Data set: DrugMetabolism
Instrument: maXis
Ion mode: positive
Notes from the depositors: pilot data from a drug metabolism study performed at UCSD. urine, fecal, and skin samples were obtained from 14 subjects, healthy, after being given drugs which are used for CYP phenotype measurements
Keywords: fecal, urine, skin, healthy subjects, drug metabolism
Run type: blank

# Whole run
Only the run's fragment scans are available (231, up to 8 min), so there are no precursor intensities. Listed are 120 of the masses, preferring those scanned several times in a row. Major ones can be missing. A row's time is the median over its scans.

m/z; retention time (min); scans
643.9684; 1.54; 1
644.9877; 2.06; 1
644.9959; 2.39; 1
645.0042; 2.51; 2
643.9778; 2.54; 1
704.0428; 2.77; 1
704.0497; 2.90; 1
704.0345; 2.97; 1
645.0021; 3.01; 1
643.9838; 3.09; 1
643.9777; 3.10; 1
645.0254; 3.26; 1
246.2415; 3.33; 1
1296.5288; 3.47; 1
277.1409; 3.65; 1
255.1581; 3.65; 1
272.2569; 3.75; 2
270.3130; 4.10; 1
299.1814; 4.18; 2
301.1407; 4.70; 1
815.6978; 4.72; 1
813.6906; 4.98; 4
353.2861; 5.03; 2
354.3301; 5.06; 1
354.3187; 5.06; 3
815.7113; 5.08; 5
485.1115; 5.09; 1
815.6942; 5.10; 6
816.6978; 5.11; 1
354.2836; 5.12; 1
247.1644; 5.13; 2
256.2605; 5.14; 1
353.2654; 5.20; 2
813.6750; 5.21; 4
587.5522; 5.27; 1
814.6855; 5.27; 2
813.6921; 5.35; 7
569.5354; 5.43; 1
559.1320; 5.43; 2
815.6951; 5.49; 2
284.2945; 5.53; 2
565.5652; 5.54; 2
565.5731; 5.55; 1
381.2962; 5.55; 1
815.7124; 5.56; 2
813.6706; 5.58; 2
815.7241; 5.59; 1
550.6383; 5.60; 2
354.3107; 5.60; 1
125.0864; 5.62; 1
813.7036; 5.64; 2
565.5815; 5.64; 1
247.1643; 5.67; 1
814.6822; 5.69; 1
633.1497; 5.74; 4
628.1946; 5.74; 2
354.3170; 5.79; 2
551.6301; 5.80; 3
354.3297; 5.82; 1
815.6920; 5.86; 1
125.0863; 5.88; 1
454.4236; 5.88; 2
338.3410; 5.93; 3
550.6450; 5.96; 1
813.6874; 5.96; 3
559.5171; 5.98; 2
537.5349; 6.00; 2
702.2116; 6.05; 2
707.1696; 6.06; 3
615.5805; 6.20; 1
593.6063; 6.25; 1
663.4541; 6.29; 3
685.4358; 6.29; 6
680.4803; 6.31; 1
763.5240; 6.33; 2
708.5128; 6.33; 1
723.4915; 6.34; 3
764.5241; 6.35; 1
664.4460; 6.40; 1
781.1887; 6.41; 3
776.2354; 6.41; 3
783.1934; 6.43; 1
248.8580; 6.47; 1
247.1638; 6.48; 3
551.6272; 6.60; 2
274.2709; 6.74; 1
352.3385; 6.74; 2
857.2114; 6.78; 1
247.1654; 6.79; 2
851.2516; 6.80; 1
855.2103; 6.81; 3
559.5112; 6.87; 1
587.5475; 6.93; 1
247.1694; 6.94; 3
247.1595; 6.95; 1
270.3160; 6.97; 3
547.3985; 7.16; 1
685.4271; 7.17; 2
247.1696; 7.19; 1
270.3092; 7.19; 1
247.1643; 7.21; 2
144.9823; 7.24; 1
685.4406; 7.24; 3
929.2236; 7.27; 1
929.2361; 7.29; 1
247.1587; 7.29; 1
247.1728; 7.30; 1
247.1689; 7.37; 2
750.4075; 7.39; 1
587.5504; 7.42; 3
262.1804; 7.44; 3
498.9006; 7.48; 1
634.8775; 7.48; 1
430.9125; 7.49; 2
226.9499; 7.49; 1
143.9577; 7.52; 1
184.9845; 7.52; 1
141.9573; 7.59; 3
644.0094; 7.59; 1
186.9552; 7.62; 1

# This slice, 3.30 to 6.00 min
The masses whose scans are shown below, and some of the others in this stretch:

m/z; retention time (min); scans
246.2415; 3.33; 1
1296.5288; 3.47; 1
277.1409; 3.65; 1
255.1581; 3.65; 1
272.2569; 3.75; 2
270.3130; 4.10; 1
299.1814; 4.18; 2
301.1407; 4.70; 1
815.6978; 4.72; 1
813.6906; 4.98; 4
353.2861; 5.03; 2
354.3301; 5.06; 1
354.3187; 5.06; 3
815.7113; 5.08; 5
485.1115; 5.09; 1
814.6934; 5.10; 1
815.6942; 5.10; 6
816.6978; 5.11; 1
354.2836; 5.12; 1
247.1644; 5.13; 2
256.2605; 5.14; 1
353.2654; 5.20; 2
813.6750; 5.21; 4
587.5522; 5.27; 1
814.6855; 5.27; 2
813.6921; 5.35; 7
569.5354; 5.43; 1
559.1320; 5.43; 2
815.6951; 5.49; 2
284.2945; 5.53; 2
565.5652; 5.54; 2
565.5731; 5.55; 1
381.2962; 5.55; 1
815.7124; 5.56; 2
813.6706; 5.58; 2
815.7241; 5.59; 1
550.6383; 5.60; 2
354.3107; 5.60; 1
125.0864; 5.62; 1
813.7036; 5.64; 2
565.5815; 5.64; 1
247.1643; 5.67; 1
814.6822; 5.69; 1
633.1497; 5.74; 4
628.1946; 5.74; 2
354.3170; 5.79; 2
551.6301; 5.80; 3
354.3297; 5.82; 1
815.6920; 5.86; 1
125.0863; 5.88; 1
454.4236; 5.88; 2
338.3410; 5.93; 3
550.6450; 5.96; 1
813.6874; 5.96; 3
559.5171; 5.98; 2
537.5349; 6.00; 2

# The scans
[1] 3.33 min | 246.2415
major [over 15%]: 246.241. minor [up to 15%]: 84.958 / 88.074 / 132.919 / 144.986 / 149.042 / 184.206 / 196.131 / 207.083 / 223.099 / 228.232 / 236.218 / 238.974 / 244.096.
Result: Composition C14H32NO2+; not identified further. This scan alone may not settle the call.

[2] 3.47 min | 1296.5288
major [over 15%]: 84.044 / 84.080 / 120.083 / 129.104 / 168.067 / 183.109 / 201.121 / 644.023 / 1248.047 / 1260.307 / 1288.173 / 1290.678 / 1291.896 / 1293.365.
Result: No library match. Formula: undetermined. By mass alone: 84.080 C5H10N+, 84.044 C4H6NO+. Commonly read as 84.080 (lysine or pipecolate immonium), 84.044 (glutamate or glutamine fragment), though other structures fit.

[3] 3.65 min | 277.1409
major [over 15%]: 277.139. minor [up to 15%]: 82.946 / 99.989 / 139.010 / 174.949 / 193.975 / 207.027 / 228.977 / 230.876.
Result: Best ion formula, uncertain: C16H21O4+. This scan alone may not settle the call.

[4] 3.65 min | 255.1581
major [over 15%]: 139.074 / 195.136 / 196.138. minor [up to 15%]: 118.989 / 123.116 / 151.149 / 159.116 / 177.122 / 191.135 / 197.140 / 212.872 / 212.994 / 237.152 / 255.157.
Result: Composition C12H24NaO4+; not identified further. This scan alone may not settle the call.
Fragment ions:
151.149 C11H19+
159.116 C12H15+
195.136 C10H20NaO2+ (loss of C2H4O2)
255.157 C12H24NaO4+ precursor

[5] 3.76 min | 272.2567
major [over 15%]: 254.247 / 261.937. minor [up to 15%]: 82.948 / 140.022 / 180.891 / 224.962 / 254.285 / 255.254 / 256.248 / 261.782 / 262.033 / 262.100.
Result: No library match. Candidate ion formulas, none certain: C16H34NO2+, score 0.65. Top candidate: [M+H]+ of C16H33NO2. Neutral losses: H2O to 254.247.

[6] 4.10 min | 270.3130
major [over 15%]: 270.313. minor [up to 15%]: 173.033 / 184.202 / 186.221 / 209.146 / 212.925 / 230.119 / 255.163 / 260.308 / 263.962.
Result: Composition C18H40N+; not identified further. This scan alone may not settle the call.

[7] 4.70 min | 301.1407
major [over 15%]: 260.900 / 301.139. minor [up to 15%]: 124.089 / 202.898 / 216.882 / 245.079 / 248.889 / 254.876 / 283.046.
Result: Best ion formula, uncertain: C16H22NaO4+. This scan alone may not settle the call.

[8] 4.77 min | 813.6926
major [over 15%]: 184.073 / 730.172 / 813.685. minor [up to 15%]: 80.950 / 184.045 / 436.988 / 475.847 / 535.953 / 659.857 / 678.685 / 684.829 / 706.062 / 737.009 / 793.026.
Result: Tentatively the lipid SM 42:2;O2 (C47H93N2O6P, [M+H]+). This scan alone may not settle the call.
Fragment ions:
184.073 C5H15NO4P+
813.685 C47H94N2O6P+ precursor

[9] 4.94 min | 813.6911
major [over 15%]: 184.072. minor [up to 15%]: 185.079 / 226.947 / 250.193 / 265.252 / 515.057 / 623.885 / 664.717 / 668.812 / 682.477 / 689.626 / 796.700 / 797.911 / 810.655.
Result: Probably SM 42:2;O2, C47H93N2O6P, as [M+H]+. This scan alone may not settle the call.
Fragment ions:
184.072 C5H15NO4P+
265.252 C18H33O+

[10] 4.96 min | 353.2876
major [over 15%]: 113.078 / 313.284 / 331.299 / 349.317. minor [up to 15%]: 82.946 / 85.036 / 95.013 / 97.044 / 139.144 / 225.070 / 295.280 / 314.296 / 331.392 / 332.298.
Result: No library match. Formula: undetermined. By mass alone: 95.013 C5H3O2+.

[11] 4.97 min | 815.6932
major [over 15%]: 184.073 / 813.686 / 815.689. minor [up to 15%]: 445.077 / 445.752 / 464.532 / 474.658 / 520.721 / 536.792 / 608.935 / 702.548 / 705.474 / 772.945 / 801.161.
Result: Tentatively the lipid SM 42:2;O2 (C47H93N2O6P, [M+H]+). What was isolated is the M+2 isotope of that ion.

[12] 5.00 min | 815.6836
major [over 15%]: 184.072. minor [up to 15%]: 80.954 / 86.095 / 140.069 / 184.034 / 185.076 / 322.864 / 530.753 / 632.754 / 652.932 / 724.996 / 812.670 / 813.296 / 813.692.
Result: Best ion formula, uncertain: C47H94N2O6P+. What was isolated is the M+2 isotope of that ion.

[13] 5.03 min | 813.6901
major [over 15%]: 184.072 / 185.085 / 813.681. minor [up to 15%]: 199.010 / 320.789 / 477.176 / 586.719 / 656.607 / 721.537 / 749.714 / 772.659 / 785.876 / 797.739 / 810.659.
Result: C47H94N2O6P+; most likely C47H93N2O6P as [M+H]+. No structure assigned. Class: Sphingolipids. This scan alone may not settle the call.
Fragment ions:
184.072 C5H15NO4P+
199.010 C3H8N2O6P+
656.607 C40H83NO3P+
772.659 C45H91NO6P+ (loss of C2H3N)
813.681 C47H94N2O6P+ precursor

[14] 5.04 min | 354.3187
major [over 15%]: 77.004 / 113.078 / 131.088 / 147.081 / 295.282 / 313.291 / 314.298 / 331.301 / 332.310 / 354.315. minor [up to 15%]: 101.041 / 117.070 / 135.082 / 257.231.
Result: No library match. Formula: undetermined. By mass alone: 117.070 C9H9+.

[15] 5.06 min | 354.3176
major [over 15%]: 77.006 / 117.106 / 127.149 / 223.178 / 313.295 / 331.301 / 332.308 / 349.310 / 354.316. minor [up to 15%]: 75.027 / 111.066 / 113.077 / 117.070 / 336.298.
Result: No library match. Formula: undetermined. By mass alone: 127.149 C9H19+, 117.070 C9H9+.

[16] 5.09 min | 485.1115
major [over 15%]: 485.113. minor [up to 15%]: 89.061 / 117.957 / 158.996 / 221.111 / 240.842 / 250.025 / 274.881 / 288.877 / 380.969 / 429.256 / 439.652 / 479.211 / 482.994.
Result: Best ion formula, uncertain: C23H21F3N2NaO3S+. This ion alone may not settle the call.

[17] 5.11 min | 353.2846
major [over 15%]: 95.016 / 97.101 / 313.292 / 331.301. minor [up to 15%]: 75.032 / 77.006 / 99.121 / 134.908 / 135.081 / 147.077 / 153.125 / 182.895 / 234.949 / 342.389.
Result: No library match. Formula: undetermined. By mass alone: 97.101 C7H13+.

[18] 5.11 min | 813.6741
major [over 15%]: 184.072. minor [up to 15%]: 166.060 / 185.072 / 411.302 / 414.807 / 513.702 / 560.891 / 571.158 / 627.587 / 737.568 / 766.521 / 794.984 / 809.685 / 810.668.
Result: Probably SM 42:2;O2, C47H93N2O6P, as [M+H]+. This scan alone may not settle the call.
Fragment ions:
184.072 C5H15NO4P+

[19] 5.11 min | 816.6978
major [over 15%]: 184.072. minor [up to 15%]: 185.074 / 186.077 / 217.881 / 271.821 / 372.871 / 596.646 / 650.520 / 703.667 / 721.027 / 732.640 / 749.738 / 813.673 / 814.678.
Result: Probably SM 42:1;O2, C47H95N2O6P, as [M+H]+. What was isolated is the M+1 isotope of that ion.

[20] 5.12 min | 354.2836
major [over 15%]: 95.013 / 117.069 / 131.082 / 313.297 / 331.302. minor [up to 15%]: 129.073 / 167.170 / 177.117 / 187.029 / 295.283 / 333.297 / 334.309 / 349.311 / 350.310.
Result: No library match. Formula: undetermined.

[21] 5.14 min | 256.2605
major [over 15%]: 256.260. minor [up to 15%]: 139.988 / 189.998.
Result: Best ion formula, uncertain: C16H34NO+. This scan alone may not settle the call.

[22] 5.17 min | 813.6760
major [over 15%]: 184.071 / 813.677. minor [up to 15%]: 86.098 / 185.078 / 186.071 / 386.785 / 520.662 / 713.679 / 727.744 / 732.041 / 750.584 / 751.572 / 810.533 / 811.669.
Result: Probably SM 42:2;O2, C47H93N2O6P, as [M+H]+. This scan alone may not settle the call.
Fragment ions:
184.071 C5H15NO4P+
813.677 C47H94N2O6P+ precursor

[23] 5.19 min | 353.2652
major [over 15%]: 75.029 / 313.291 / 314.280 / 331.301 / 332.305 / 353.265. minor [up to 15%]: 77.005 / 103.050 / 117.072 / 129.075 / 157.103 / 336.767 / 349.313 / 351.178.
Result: Best ion formula, uncertain: C19H38NaO4+. This ion alone may not settle the call. Much of the strong signal is not assigned to this ion.

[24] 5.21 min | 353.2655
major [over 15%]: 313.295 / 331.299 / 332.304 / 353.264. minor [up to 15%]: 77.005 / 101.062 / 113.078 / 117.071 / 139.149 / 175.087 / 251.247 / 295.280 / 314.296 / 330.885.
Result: Best ion formula, uncertain: C19H38NaO4+. This ion alone may not settle the call. Much of the strong signal is not assigned to this ion.

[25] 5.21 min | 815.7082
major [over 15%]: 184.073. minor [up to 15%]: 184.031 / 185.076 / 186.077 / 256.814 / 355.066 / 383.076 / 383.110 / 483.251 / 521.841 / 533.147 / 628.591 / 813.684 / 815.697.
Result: Probably SM 42:1;O2, C47H95N2O6P, as [M+H]+. This scan alone may not settle the call.
Fragment ions:
184.073 C5H15NO4P+
815.697 C47H96N2O6P+ precursor

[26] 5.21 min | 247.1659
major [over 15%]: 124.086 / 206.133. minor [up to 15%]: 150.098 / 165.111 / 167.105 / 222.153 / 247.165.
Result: Best ion formula, uncertain: C12H19N6+. This scan alone may not settle the call.
Fragment ions:
124.086 C6H10N3+
247.165 C12H19N6+ precursor

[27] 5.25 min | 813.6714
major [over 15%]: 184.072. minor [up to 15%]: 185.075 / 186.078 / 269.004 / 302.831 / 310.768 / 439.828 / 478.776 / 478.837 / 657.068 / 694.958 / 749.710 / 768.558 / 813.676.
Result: Tentatively the lipid SM 42:3;O2 (C47H91N2O6P, [M+H]+). What was isolated is the M+2 isotope of that ion.

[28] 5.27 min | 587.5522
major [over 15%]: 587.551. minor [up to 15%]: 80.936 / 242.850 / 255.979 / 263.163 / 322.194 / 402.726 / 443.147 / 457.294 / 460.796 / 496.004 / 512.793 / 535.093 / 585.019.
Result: Composition C36H72N2NaO2+; not identified further. This ion alone may not settle the call.

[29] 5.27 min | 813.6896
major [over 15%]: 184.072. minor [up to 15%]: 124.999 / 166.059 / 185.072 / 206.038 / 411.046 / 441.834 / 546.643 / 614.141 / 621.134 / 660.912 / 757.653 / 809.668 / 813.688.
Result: Probably SM 42:2;O2, C47H93N2O6P, as [M+H]+. This scan alone may not settle the call.
Fragment ions:
184.072 C5H15NO4P+
813.688 C47H94N2O6P+ precursor

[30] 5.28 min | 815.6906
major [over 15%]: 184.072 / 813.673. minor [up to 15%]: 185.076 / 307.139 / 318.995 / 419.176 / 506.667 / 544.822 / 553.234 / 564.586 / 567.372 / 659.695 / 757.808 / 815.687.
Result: C47H96N2O6P+; most likely C47H95N2O6P as [M+H]+. No structure assigned. This scan alone may not settle the call.
Fragment ions:
184.072 C5H15NO4P+
815.687 C47H96N2O6P+ precursor

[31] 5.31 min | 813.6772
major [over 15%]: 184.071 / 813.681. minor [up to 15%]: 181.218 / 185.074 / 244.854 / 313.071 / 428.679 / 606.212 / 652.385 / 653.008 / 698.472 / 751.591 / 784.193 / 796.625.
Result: Tentatively the lipid SM 42:2;O2 (C47H93N2O6P, [M+H]+).
Fragment ions:
184.071 C5H15NO4P+
813.681 C47H94N2O6P+ precursor

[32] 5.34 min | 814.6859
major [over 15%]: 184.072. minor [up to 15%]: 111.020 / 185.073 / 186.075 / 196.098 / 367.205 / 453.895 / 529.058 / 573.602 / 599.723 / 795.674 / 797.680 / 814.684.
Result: Probably SM 42:2;O2, C47H93N2O6P, as [M+H]+. What was isolated is the M+1 isotope of that ion.

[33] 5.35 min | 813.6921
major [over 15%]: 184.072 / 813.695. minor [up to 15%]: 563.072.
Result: Probably SM 42:2;O2, C47H93N2O6P, as [M+H]+. This scan alone may not settle the call.
Fragment ions:
184.072 C5H15NO4P+

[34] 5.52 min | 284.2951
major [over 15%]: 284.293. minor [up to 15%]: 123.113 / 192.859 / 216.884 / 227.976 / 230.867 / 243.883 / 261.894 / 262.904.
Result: Best ion formula, uncertain: C18H38NO+.

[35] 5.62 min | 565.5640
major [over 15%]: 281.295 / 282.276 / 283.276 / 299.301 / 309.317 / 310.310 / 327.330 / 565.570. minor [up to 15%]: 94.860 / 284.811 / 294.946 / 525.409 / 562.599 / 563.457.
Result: Best ion formula, uncertain: C36H73N2O2+.
Possible structures for C36H72N2O2 [M+H]+ (probability):
38% N-[2-(hexadecanoylamino)ethyl]octadecanamide, CCCCCCCCCCCCCCCCCC(=O)NCCNC(=O)CCCCCCCCCCCCCCC
5% N-[4-(hexadecanoylamino)butyl]hexadecanamide, CCCCCCCCCCCCCCCC(=O)NCCCCNC(=O)CCCCCCCCCCCCCCC
57% not listed
Fragment ions:
281.295 C18H37N2+
282.276 C18H36NO+
283.276 C17H35N2O+
309.317 C21H41O+
310.310 C20H40NO+
565.570 C36H73N2O2+ precursor

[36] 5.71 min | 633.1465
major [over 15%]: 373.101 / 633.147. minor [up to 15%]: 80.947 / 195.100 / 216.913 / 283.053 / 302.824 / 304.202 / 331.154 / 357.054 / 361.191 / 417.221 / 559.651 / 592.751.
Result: Best ion formula, uncertain: C27H30NaO16+. This scan alone may not settle the call.

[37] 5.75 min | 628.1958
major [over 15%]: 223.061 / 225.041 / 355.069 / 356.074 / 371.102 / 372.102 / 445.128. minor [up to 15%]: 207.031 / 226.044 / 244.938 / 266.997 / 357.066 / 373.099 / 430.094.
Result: Likely siloxane background ion. This scan alone may not settle the call.

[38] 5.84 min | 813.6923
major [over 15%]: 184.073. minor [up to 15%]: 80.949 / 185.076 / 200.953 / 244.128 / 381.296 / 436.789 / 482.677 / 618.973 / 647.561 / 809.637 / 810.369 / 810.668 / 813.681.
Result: Probably SM 42:2;O2, C47H93N2O6P, as [M+H]+. This scan alone may not settle the call.
Fragment ions:
184.073 C5H15NO4P+
813.681 C47H94N2O6P+ precursor

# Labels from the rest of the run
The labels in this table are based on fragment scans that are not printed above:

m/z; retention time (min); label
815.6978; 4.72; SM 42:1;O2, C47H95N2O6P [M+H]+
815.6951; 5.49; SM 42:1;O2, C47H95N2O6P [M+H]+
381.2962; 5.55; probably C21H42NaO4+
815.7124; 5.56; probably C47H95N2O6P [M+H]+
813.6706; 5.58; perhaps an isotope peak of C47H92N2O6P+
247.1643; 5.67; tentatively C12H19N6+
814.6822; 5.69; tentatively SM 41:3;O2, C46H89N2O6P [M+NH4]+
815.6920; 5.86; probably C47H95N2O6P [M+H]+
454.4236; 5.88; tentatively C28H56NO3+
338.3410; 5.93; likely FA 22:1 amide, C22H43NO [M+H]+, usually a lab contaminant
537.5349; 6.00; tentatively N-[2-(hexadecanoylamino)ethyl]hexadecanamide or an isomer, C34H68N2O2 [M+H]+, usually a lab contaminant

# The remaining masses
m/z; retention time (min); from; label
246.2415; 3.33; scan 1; probably C14H32NO2+
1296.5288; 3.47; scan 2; unassigned
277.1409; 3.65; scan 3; tentatively C16H21O4+
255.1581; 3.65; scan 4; probably C12H24NaO4+
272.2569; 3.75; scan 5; unassigned
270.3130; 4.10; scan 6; probably C18H40N+
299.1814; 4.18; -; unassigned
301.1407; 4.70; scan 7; tentatively C16H22NaO4+
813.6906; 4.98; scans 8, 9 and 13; likely SM 42:2;O2, C47H93N2O6P [M+H]+
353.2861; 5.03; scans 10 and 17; unassigned
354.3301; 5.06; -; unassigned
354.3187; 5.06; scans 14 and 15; unassigned
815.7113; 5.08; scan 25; likely SM 42:1;O2, C47H95N2O6P [M+H]+
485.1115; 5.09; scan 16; tentatively C23H21F3N2NaO3S+
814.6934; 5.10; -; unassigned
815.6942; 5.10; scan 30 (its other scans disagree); probably C47H95N2O6P [M+H]+
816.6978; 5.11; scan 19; perhaps an isotope peak of C47H96N2O6P+
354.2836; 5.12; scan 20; unassigned
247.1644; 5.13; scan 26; tentatively C12H19N6+
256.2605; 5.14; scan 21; tentatively C16H34NO+
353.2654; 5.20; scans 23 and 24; tentatively C19H38NaO4+ (the spectrum may be mixed)
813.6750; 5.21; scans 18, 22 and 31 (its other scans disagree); likely SM 42:2;O2, C47H93N2O6P [M+H]+
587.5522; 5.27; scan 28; probably C36H72N2NaO2+
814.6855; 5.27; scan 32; perhaps an isotope peak of C47H94N2O6P+
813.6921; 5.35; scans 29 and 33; likely SM 42:2;O2, C47H93N2O6P [M+H]+
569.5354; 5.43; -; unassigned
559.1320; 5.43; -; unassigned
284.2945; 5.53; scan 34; tentatively C18H38NO+
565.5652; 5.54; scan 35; tentatively C36H73N2O2+
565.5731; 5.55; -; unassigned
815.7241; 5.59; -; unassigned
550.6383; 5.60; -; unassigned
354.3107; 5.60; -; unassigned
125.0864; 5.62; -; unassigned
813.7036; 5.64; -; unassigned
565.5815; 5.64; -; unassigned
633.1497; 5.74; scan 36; tentatively C27H30NaO16+
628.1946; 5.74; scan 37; probably a siloxane background ion
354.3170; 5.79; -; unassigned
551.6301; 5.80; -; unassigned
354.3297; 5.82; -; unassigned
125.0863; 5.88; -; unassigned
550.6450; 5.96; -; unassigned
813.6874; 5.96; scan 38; likely SM 42:2;O2, C47H93N2O6P [M+H]+
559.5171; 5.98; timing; probably [M+Na]+ of the molecule that gives 537.5349 (tentatively N-[2-(hexadecanoylamino)ethyl]hexadecanamide or an isomer), usually a lab contaminant

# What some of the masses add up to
- At 6.00 min, 2 masses probably come from one molecule, tentatively N-[2-(hexadecanoylamino)ethyl]hexadecanamide or an isomer (C34H68N2O2), usually a lab contaminant: 537.5349 [M+H]+ and 559.5171 [M+Na]+.